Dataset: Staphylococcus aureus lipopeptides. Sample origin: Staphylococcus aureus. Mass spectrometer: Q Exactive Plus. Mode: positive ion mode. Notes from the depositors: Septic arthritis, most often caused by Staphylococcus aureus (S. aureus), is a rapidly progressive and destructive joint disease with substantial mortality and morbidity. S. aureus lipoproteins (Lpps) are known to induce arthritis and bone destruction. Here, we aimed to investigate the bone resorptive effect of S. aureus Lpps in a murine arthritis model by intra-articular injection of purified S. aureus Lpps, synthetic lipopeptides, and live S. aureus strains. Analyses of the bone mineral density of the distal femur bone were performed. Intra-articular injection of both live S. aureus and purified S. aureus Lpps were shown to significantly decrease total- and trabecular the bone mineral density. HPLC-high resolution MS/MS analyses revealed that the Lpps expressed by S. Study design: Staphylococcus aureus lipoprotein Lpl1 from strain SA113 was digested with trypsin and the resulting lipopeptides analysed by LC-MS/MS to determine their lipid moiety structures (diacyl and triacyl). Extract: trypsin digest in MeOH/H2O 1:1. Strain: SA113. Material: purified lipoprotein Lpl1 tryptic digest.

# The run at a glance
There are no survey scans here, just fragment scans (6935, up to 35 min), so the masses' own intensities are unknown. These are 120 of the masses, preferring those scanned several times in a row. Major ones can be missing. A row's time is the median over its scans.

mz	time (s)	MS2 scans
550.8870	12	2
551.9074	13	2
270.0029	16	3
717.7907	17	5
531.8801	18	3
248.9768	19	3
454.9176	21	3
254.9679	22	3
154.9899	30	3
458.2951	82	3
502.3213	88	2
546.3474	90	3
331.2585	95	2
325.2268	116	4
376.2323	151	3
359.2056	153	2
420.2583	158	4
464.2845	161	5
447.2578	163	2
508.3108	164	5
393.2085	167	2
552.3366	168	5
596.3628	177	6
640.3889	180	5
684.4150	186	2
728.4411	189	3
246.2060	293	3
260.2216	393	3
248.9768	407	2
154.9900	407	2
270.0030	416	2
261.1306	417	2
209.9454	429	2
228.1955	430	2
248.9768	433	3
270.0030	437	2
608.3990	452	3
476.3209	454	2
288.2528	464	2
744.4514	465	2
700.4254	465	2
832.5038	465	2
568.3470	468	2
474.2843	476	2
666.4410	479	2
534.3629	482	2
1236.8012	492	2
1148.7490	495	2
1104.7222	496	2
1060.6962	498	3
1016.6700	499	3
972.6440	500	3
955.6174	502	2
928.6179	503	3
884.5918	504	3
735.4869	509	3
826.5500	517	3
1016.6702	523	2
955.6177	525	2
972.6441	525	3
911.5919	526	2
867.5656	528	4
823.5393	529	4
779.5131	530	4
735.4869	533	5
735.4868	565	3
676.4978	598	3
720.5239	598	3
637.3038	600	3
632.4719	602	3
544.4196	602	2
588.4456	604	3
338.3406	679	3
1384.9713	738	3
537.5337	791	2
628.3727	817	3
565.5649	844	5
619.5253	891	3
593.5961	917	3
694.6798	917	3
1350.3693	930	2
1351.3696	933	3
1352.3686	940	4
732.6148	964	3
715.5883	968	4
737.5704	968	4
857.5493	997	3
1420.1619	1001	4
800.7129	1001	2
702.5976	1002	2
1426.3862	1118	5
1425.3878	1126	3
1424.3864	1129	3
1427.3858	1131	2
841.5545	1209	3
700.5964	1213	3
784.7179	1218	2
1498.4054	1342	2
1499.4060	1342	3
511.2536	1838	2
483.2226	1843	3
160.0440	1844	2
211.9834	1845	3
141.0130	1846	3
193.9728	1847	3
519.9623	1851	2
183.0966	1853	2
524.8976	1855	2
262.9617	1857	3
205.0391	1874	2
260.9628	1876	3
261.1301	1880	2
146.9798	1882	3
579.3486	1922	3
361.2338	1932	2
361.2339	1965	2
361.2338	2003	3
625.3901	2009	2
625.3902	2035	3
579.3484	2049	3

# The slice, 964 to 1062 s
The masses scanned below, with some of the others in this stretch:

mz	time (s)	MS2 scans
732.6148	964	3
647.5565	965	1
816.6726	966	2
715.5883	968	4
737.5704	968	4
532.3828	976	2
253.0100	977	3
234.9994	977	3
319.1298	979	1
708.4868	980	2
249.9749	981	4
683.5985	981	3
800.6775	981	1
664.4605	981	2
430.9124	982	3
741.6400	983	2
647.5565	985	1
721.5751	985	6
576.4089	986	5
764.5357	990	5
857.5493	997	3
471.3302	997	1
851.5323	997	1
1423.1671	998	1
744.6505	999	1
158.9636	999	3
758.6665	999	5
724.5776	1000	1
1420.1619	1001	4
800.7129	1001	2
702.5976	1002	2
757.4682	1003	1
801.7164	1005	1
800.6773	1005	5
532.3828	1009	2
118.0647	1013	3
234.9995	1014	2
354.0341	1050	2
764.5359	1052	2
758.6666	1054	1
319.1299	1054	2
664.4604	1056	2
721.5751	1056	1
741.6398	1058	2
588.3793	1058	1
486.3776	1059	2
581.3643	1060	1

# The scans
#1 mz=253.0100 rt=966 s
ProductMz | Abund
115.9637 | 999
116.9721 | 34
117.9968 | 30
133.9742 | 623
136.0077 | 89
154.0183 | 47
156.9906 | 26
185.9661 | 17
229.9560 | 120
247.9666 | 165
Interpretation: Likely inorganic or metal-containing ion. Estimated probability 0.80.

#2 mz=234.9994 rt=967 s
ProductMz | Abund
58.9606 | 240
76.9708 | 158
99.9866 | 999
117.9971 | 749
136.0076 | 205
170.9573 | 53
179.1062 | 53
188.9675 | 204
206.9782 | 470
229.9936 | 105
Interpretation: Likely inorganic or metal-containing ion. Estimated probability 0.80.

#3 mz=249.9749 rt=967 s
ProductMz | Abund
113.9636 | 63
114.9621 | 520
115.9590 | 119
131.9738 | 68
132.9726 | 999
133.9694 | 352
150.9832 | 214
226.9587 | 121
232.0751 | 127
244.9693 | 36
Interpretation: Likely inorganic or metal-containing ion. Estimated probability 0.80.

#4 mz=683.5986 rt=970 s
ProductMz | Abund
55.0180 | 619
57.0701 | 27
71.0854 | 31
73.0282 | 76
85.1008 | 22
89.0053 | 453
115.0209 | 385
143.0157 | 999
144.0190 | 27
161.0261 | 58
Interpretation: By mass alone: 73.0282 C3H5O2+, 55.0180 C3H3O+. Formula candidates: C42H83O4S+ 0.11.

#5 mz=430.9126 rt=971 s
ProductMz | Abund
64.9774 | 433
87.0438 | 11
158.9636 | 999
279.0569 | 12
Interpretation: Likely salt cluster ion. Estimated probability 0.65.

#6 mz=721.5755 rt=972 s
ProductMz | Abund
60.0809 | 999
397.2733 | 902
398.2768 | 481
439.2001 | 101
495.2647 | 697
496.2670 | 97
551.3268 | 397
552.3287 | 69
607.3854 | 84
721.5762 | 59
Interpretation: Tentative composition C42H82NaO5S+. This ion alone may not settle the call. Some main peaks are unassigned, so the spectrum may be mixed.

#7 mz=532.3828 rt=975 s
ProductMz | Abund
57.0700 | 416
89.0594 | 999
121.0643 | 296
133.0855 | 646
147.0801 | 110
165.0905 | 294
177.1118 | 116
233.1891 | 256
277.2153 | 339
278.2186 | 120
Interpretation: Likely CC(C)(C)CC(C)(C)c1ccc(OCCOCCOCCOCCOCCOCCOCCO)cc1 (C28H50O8, [M+NH4]+). Estimated probability 0.78. Likely class: Benzene and substituted derivatives.
Fragment ions:
  277.2153: C18H29O2+ (piece *CCOCCOc1ccc(C(C)(C)CC(C)(C)C)cc1)
  233.1891: C16H25O+ (piece *CCOc1ccc(C(C)(C)CC(C)(C)C)cc1)
  165.0905: C10H13O2+
  147.0801: C10H11O+
  121.0643: C8H9O+
  57.0700: C4H9+ (piece *C(C)(C)C)
Candidates for C28H50O8 [M+NH4]+, with the chance of each:
  CC(C)(C)CC(C)(C)c1ccc(OCCOCCOCCOCCOCCOCCOCCO)cc1, p=78%
  something else, p=22%

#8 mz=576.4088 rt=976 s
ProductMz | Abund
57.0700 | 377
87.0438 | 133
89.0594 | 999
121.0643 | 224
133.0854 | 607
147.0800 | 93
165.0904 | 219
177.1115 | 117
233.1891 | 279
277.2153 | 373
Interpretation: [M+NH4]+ of C30H54O9; a weak lead is Anapoe-X-114, CC(C)(C)CC(C)(C)c1ccc(OCCOCCOCCOCCOCCOCCOCCOCCO)cc1 or something close to it. Estimated probability 0.52.
Fragment ions:
  277.2153: C18H29O2+
  233.1891: C16H25O+
  177.1115: C8H17O4+
  165.0904: C10H13O2+
  147.0800: C10H11O+
  133.0854: C6H13O3+
  121.0643: C8H9O+
  89.0594: C4H9O2+
  87.0438: C4H7O2+
  57.0700: C4H9+
Candidates for C30H54O9 [M+NH4]+, with the chance of each:
  Anapoe-X-114, CC(C)(C)CC(C)(C)c1ccc(OCCOCCOCCOCCOCCOCCOCCOCCO)cc1, p=38%
  CCCCCCCCc1ccc(OCCOCCOCCOCCOCCOCCOCCOCCO)cc1, p=11%
  something else, p=51%

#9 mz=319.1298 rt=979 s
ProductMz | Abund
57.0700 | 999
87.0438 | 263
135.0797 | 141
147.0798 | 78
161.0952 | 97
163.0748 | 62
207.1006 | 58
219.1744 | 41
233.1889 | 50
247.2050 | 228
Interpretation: By mass alone: 161.0952 C11H13O+, 135.0797 C9H11O+, 87.0438 C4H7O2+, 57.0700 C4H9+. Formula candidates: C14H24O6P+ 0.39.

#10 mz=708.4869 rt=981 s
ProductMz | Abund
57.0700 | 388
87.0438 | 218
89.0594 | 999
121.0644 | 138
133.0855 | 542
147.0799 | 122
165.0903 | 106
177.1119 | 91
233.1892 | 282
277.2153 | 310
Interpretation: Likely Octoxynol-11, CC(C)(C)CC(C)(C)c1ccc(OCCOCCOCCOCCOCCOCCOCCOCCOCCOCCOCCO)cc1 (C36H66O12, [M+NH4]+). Estimated probability 0.76. Likely class: Benzene and substituted derivatives.
Fragment ions:
  277.2153: C18H29O2+ (piece *CCOCCOc1ccc(C(C)(C)CC(C)(C)C)cc1)
  233.1892: C16H25O+ (piece *CCOc1ccc(C(C)(C)CC(C)(C)C)cc1)
  177.1119: C8H17O4+ (piece *CCOCCOCCOCCO)
  165.0903: C10H13O2+
  147.0799: C10H11O+
  133.0855: C6H13O3+ (piece *CCOCCOCCO)
  121.0644: C8H9O+
  89.0594: C4H9O2+ (piece *CCOCCO)
  87.0438: C4H7O2+
  57.0700: C4H9+ (piece *C(C)(C)C)
Candidates for C36H66O12 [M+NH4]+, with the chance of each:
  Octoxynol-11, CC(C)(C)CC(C)(C)c1ccc(OCCOCCOCCOCCOCCOCCOCCOCCOCCOCCOCCO)cc1, p=76%
  CCCCCCCCc1ccc(OCCOCCOCCOCCOCCOCCOCCOCCOCCOCCOCCO)cc1, p=3%
  something else, p=21%

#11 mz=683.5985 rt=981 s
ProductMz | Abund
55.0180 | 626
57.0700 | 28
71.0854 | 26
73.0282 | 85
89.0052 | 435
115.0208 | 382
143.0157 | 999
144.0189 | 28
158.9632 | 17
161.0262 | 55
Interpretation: By mass alone: 73.0282 C3H5O2+, 55.0180 C3H3O+. Formula candidates: C42H83O4S+ 0.14.

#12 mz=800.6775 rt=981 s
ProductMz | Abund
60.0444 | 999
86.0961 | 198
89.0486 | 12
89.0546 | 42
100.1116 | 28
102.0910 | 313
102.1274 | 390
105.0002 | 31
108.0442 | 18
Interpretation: By mass alone: 102.1274 C6H16N+, 102.0910 C5H12NO+, 86.0961 C5H12N+, 60.0444 C2H6NO+.

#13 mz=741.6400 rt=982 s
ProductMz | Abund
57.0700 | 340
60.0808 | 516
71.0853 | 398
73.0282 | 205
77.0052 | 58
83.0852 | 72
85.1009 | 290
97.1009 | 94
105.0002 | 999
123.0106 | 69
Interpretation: By mass alone: 97.1009 C7H13+, 85.1009 C6H13+, 83.0852 C6H11+, 73.0282 C3H5O2+, 71.0853 C5H11+, 60.0808 C3H10N+, 57.0700 C4H9+.

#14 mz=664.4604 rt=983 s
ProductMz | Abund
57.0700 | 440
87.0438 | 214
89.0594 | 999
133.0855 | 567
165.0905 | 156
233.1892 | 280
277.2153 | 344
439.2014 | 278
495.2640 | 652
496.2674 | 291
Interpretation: Tentatively Oxtoxynol-10, CC(C)(C)CC(C)(C)c1ccc(OCCOCCOCCOCCOCCOCCOCCOCCOCCOCCO)cc1 (C34H62O11, [M+NH4]+). Estimated probability 0.55.
Fragment ions:
  277.2153: C18H29O2+
  233.1892: C16H25O+
  165.0905: C10H13O2+
  133.0855: C6H13O3+
  89.0594: C4H9O2+
  87.0438: C4H7O2+
  57.0700: C4H9+
Candidates for C34H62O11 [M+NH4]+, with the chance of each:
  Oxtoxynol-10, CC(C)(C)CC(C)(C)c1ccc(OCCOCCOCCOCCOCCOCCOCCOCCOCCOCCO)cc1, p=55%
  CCCCCCCCc1ccccc1OCCOCCOCCOCCOCCOCCOCCOCCOCCOCCO, p=3%
  CCCCCC(C)(C)c1ccc(OCCOCCOCCOCCOCCOCCOCCOCCOCCOCCO)cc1, p=3%
  something else, p=39%

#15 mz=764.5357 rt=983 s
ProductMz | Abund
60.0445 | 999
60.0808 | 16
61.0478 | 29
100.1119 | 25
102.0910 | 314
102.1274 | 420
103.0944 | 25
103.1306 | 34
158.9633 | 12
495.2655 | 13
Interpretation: By mass alone: 102.1274 C6H16N+, 102.0910 C5H12NO+, 60.0445 C2H6NO+.

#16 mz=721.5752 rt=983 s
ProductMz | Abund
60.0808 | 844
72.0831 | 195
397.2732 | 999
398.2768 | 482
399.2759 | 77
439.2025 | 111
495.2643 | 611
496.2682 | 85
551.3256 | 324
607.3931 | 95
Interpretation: Tentative composition C42H82NaO5S+. This ion alone may not settle the call. Some main peaks are unassigned, so the spectrum may be mixed.

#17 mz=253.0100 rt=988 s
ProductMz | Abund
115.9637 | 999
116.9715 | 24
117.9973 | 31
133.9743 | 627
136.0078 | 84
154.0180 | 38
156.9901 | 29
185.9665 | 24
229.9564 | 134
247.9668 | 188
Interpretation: Likely inorganic or metal-containing ion. Estimated probability 0.80.

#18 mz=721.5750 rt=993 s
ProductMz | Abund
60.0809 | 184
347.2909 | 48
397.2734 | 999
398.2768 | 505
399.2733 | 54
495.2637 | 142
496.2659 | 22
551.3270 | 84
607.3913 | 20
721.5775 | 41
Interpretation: Tentative composition C42H82NaO5S+. This ion alone may not settle the call. Estimated probability 0.71.
Fragment ions:
  721.5775: C42H82NaO5S+ (precursor)
  397.2734: C21H42NaO3S+
  347.2909: C21H40NaO2+

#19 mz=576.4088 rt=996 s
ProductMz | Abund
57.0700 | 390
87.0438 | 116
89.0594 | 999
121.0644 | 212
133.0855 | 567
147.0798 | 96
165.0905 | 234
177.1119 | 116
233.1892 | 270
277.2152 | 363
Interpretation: [M+NH4]+ of C30H54O9; a weak lead is Anapoe-X-114, CC(C)(C)CC(C)(C)c1ccc(OCCOCCOCCOCCOCCOCCOCCOCCO)cc1 or something close to it. Estimated probability 0.52.
Fragment ions:
  277.2152: C18H29O2+
  233.1892: C16H25O+
  177.1119: C8H17O4+
  165.0905: C10H13O2+
  147.0798: C10H11O+
  133.0855: C6H13O3+
  121.0644: C8H9O+
  89.0594: C4H9O2+
  87.0438: C4H7O2+
  57.0700: C4H9+
Candidates for C30H54O9 [M+NH4]+, with the chance of each:
  Anapoe-X-114, CC(C)(C)CC(C)(C)c1ccc(OCCOCCOCCOCCOCCOCCOCCOCCO)cc1, p=38%
  CCCCCCCCc1ccc(OCCOCCOCCOCCOCCOCCOCCOCCO)cc1, p=11%
  something else, p=51%

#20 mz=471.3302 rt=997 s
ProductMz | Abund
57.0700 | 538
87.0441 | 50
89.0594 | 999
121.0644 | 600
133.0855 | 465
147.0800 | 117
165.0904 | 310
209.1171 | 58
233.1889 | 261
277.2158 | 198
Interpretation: Tentatively CC(C)(C)CC(C)(C)c1ccc(OCCOCCOCCOCCOCCOCCO)cc1 (C26H46O7, [M+H]+). Estimated probability 0.56. Likely class: Benzene and substituted derivatives.
Fragment ions:
  277.2158: C18H29O2+
  233.1889: C16H25O+
  209.1171: C12H17O3+
  165.0904: C10H13O2+
  147.0800: C10H11O+
  121.0644: C8H9O+
  87.0441: C4H7O2+
  57.0700: C4H9+
Candidates for C26H46O7 [M+H]+, with the chance of each:
  CC(C)(C)CC(C)(C)c1ccc(OCCOCCOCCOCCOCCOCCO)cc1, p=56%
  something else, p=44%

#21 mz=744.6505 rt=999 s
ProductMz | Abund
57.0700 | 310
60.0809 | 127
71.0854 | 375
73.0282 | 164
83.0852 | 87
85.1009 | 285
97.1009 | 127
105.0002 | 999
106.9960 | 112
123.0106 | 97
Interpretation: Likely formula C44H86O5S ([M+NH4]+, ion C44H90NO5S+). Estimated probability 0.77.
Fragment ions:
  123.0106: C3H7O3S+
  105.0002: C3H5O2S+
  97.1009: C7H13+
  85.1009: C6H13+
  83.0852: C6H11+
  73.0282: C3H5O2+
  71.0854: C5H11+
  57.0700: C4H9+

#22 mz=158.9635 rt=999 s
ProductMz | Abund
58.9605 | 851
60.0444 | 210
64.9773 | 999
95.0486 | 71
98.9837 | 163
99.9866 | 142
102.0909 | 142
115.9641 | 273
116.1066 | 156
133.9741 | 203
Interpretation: Unknown.

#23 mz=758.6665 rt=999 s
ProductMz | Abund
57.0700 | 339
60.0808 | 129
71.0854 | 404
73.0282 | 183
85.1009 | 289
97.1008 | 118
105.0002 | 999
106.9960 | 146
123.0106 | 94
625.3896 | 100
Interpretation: By mass alone: 97.1008 C7H13+, 85.1009 C6H13+, 73.0282 C3H5O2+, 71.0854 C5H11+, 60.0808 C3H10N+, 57.0700 C4H9+.

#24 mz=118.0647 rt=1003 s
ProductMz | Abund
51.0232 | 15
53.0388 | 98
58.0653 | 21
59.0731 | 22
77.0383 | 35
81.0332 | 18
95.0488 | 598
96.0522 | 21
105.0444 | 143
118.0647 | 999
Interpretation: Tentative composition C8H8N+.

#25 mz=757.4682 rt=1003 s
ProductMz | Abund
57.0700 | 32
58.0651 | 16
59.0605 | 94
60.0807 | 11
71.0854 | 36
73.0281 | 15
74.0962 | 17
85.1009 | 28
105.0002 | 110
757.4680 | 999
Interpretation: The ion is C38H70NaO13+. This ion alone may not settle the call.

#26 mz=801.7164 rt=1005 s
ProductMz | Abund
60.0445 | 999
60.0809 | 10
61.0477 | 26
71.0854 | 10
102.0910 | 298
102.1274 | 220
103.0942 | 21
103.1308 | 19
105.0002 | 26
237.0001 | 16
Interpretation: By mass alone: 102.1274 C6H16N+, 102.0910 C5H12NO+, 60.0445 C2H6NO+.

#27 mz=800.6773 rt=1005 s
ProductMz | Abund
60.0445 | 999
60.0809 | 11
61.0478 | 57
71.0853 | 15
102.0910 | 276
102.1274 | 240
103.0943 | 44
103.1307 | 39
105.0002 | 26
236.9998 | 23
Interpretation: By mass alone: 102.1274 C6H16N+, 102.0910 C5H12NO+, 60.0445 C2H6NO+.

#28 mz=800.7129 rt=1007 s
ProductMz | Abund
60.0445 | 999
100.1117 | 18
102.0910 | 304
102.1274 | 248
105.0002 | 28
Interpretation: By mass alone: 102.1274 C6H16N+, 102.0910 C5H12NO+, 60.0445 C2H6NO+.

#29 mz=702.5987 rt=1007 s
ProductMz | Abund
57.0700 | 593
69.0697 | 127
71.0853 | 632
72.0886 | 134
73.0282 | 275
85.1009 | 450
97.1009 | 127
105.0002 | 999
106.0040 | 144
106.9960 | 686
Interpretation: By mass alone: 97.1009 C7H13+, 85.1009 C6H13+, 73.0282 C3H5O2+, 71.0853 C5H11+, 69.0697 C5H9+, 57.0700 C4H9+.

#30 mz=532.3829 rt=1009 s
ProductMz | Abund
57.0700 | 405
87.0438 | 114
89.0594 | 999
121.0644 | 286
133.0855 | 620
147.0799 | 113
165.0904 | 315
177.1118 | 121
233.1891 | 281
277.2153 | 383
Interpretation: Likely CC(C)(C)CC(C)(C)c1ccc(OCCOCCOCCOCCOCCOCCOCCO)cc1 (C28H50O8, [M+NH4]+). Estimated probability 0.78. Likely class: Benzene and substituted derivatives.
Fragment ions:
  277.2153: C18H29O2+ (piece *CCOCCOc1ccc(C(C)(C)CC(C)(C)C)cc1)
  233.1891: C16H25O+ (piece *CCOc1ccc(C(C)(C)CC(C)(C)C)cc1)
  165.0904: C10H13O2+
  147.0799: C10H11O+
  121.0644: C8H9O+
  87.0438: C4H7O2+
  57.0700: C4H9+ (piece *C(C)(C)C)
Candidates for C28H50O8 [M+NH4]+, with the chance of each:
  CC(C)(C)CC(C)(C)c1ccc(OCCOCCOCCOCCOCCOCCOCCO)cc1, p=78%
  something else, p=22%

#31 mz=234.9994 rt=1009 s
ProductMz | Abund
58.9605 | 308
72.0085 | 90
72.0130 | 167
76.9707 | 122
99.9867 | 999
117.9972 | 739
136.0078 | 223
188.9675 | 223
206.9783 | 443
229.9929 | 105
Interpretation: Likely inorganic or metal-containing ion. Estimated probability 0.80.

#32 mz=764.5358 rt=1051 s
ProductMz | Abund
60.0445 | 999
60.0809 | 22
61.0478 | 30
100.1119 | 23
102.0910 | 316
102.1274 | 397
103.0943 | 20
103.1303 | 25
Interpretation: By mass alone: 102.1274 C6H16N+, 102.0910 C5H12NO+, 60.0445 C2H6NO+.

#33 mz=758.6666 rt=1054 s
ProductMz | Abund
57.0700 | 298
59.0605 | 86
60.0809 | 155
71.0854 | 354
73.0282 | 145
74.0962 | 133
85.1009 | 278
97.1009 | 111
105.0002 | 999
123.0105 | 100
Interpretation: By mass alone: 97.1009 C7H13+, 85.1009 C6H13+, 74.0962 C4H12N+, 73.0282 C3H5O2+, 71.0854 C5H11+, 60.0809 C3H10N+, 59.0605 C2H7N2+, 57.0700 C4H9+. Formula candidates: C45H92NO5S+ 0.31.

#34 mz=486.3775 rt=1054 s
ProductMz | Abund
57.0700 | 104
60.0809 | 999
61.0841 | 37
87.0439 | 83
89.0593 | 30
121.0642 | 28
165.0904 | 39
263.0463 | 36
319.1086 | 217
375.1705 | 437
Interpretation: By mass alone: 87.0439 C4H7O2+, 60.0809 C3H10N+, 57.0700 C4H9+.

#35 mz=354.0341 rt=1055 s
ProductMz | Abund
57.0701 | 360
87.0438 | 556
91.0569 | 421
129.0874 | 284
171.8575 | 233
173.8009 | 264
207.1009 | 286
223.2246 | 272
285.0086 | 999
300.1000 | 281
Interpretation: By mass alone: 87.0438 C4H7O2+, 57.0701 C4H9+.

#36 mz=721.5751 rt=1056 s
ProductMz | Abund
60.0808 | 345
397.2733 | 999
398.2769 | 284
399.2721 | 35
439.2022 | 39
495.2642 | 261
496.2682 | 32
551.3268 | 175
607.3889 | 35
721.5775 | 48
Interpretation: Tentative composition C42H82NaO5S+. This ion alone may not settle the call. Some main peaks are unassigned, so the spectrum may be mixed.

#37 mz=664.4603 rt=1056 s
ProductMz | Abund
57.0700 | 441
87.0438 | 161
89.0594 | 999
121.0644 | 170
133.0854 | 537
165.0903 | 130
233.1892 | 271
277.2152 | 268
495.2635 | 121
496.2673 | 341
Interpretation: Tentatively Oxtoxynol-10, CC(C)(C)CC(C)(C)c1ccc(OCCOCCOCCOCCOCCOCCOCCOCCOCCOCCO)cc1 (C34H62O11, [M+NH4]+). Estimated probability 0.53.
Fragment ions:
  277.2152: C18H29O2+
  233.1892: C16H25O+
  165.0903: C10H13O2+
  133.0854: C6H13O3+
  121.0644: C8H9O+
  89.0594: C4H9O2+
  87.0438: C4H7O2+
  57.0700: C4H9+
Candidates for C34H62O11 [M+NH4]+, with the chance of each:
  Oxtoxynol-10, CC(C)(C)CC(C)(C)c1ccc(OCCOCCOCCOCCOCCOCCOCCOCCOCCOCCO)cc1, p=53%
  CCCCCCCCc1ccccc1OCCOCCOCCOCCOCCOCCOCCOCCOCCOCCO, p=3%
  CCCCCC(C)(C)c1ccc(OCCOCCOCCOCCOCCOCCOCCOCCOCCOCCO)cc1, p=3%
  something else, p=41%

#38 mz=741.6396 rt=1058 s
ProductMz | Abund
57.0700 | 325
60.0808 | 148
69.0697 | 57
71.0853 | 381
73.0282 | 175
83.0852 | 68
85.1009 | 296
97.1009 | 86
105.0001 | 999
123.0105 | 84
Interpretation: By mass alone: 97.1009 C7H13+, 85.1009 C6H13+, 83.0852 C6H11+, 73.0282 C3H5O2+, 71.0853 C5H11+, 69.0697 C5H9+, 60.0808 C3H10N+, 57.0700 C4H9+.

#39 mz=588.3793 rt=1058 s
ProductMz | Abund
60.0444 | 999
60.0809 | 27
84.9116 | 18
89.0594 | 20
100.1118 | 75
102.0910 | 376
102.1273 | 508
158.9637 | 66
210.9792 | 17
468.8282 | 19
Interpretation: By mass alone: 102.1273 C6H16N+, 102.0910 C5H12NO+, 100.1118 C6H14N+, 60.0444 C2H6NO+.

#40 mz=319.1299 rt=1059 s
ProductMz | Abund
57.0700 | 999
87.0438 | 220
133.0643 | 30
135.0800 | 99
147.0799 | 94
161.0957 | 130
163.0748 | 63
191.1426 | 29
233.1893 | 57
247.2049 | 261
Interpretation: Formula candidates: C14H24O6P+ 0.52. Top candidate: [M+H]+ of C14H23O6P. Assuming C14H24O6P+: assigned ions: 163.0748 C10H11O2+, 161.0957 C11H13O+, 147.0799 C10H11O+, 135.0800 C9H11O+, 87.0438 C4H7O2+, 57.0700 C4H9+.

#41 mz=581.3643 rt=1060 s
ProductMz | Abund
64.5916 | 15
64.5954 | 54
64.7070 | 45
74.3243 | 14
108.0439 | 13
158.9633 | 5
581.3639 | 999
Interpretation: The ion is C30H54NaO9+. This ion alone may not settle the call.

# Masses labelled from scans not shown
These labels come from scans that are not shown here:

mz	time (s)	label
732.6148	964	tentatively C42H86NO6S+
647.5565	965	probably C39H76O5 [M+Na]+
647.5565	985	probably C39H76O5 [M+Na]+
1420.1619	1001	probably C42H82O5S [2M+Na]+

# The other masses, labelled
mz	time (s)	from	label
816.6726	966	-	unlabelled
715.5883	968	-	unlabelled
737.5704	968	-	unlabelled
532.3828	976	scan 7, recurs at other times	likely CC(C)(C)CC(C)(C)c1ccc(OCCOCCOCCOCCOCCOCCOCCO)cc1, C28H50O8 [M+NH4]+, usually a lab contaminant (perhaps background, or a peak's tail)
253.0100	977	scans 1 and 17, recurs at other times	probably an inorganic or metal-containing ion (perhaps background, or a peak's tail)
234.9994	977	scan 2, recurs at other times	probably an inorganic or metal-containing ion (perhaps background, or a peak's tail)
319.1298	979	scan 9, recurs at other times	unlabelled (perhaps background, or a peak's tail)
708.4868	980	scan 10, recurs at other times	likely Octoxynol-11, C36H66O12 [M+NH4]+, usually a lab contaminant (perhaps background, or a peak's tail)
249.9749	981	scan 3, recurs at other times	probably an inorganic or metal-containing ion (perhaps background, or a peak's tail)
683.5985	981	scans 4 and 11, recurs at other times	unlabelled (perhaps background, or a peak's tail)
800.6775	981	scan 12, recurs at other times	unlabelled (perhaps background, or a peak's tail)
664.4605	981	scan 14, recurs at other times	tentatively Oxtoxynol-10, C34H62O11 [M+NH4]+, usually a lab contaminant (perhaps background, or a peak's tail)
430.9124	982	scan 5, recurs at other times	probably a salt cluster ion (perhaps background, or a peak's tail)
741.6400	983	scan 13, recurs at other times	unlabelled (perhaps background, or a peak's tail)
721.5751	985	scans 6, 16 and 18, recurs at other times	tentatively C42H82NaO5S+ (the spectrum may be mixed) (perhaps background, or a peak's tail)
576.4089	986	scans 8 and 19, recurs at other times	tentatively Anapoe-X-114 or an isomer, C30H54O9 [M+NH4]+, usually a lab contaminant (perhaps background, or a peak's tail)
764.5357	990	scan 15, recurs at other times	unlabelled (perhaps background, or a peak's tail)
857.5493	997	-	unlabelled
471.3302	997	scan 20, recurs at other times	tentatively CC(C)(C)CC(C)(C)c1ccc(OCCOCCOCCOCCOCCOCCO)cc1, C26H46O7 [M+H]+, usually a lab contaminant (perhaps background, or a peak's tail)
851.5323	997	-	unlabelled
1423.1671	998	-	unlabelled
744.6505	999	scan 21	probably C44H86O5S [M+NH4]+
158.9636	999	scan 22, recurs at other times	unlabelled (perhaps background, or a peak's tail)
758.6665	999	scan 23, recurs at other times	unlabelled (perhaps background, or a peak's tail)
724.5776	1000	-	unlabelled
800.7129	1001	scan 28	unlabelled
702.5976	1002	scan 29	unlabelled
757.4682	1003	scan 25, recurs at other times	probably C38H70NaO13+ (perhaps background, or a peak's tail)
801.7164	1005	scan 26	unlabelled
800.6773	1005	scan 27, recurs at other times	unlabelled (perhaps background, or a peak's tail)
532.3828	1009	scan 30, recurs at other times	likely CC(C)(C)CC(C)(C)c1ccc(OCCOCCOCCOCCOCCOCCOCCO)cc1, C28H50O8 [M+NH4]+, usually a lab contaminant (perhaps background, or a peak's tail)
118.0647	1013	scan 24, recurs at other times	tentatively C8H8N+ (perhaps background, or a peak's tail)
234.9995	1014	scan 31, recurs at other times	probably an inorganic or metal-containing ion (perhaps background, or a peak's tail)
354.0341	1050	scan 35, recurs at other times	unlabelled (perhaps background, or a peak's tail)
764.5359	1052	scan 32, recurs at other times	unlabelled (perhaps background, or a peak's tail)
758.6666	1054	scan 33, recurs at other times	unlabelled (perhaps background, or a peak's tail)
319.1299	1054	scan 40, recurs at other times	unlabelled (perhaps background, or a peak's tail)
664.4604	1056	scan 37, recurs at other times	tentatively Oxtoxynol-10, C34H62O11 [M+NH4]+, usually a lab contaminant (perhaps background, or a peak's tail)
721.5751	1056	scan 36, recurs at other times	tentatively C42H82NaO5S+ (the spectrum may be mixed) (perhaps background, or a peak's tail)
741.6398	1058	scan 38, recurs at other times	unlabelled (perhaps background, or a peak's tail)
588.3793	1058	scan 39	unlabelled
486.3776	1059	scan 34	unlabelled
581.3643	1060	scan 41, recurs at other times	probably C30H54NaO9+ (perhaps background, or a peak's tail)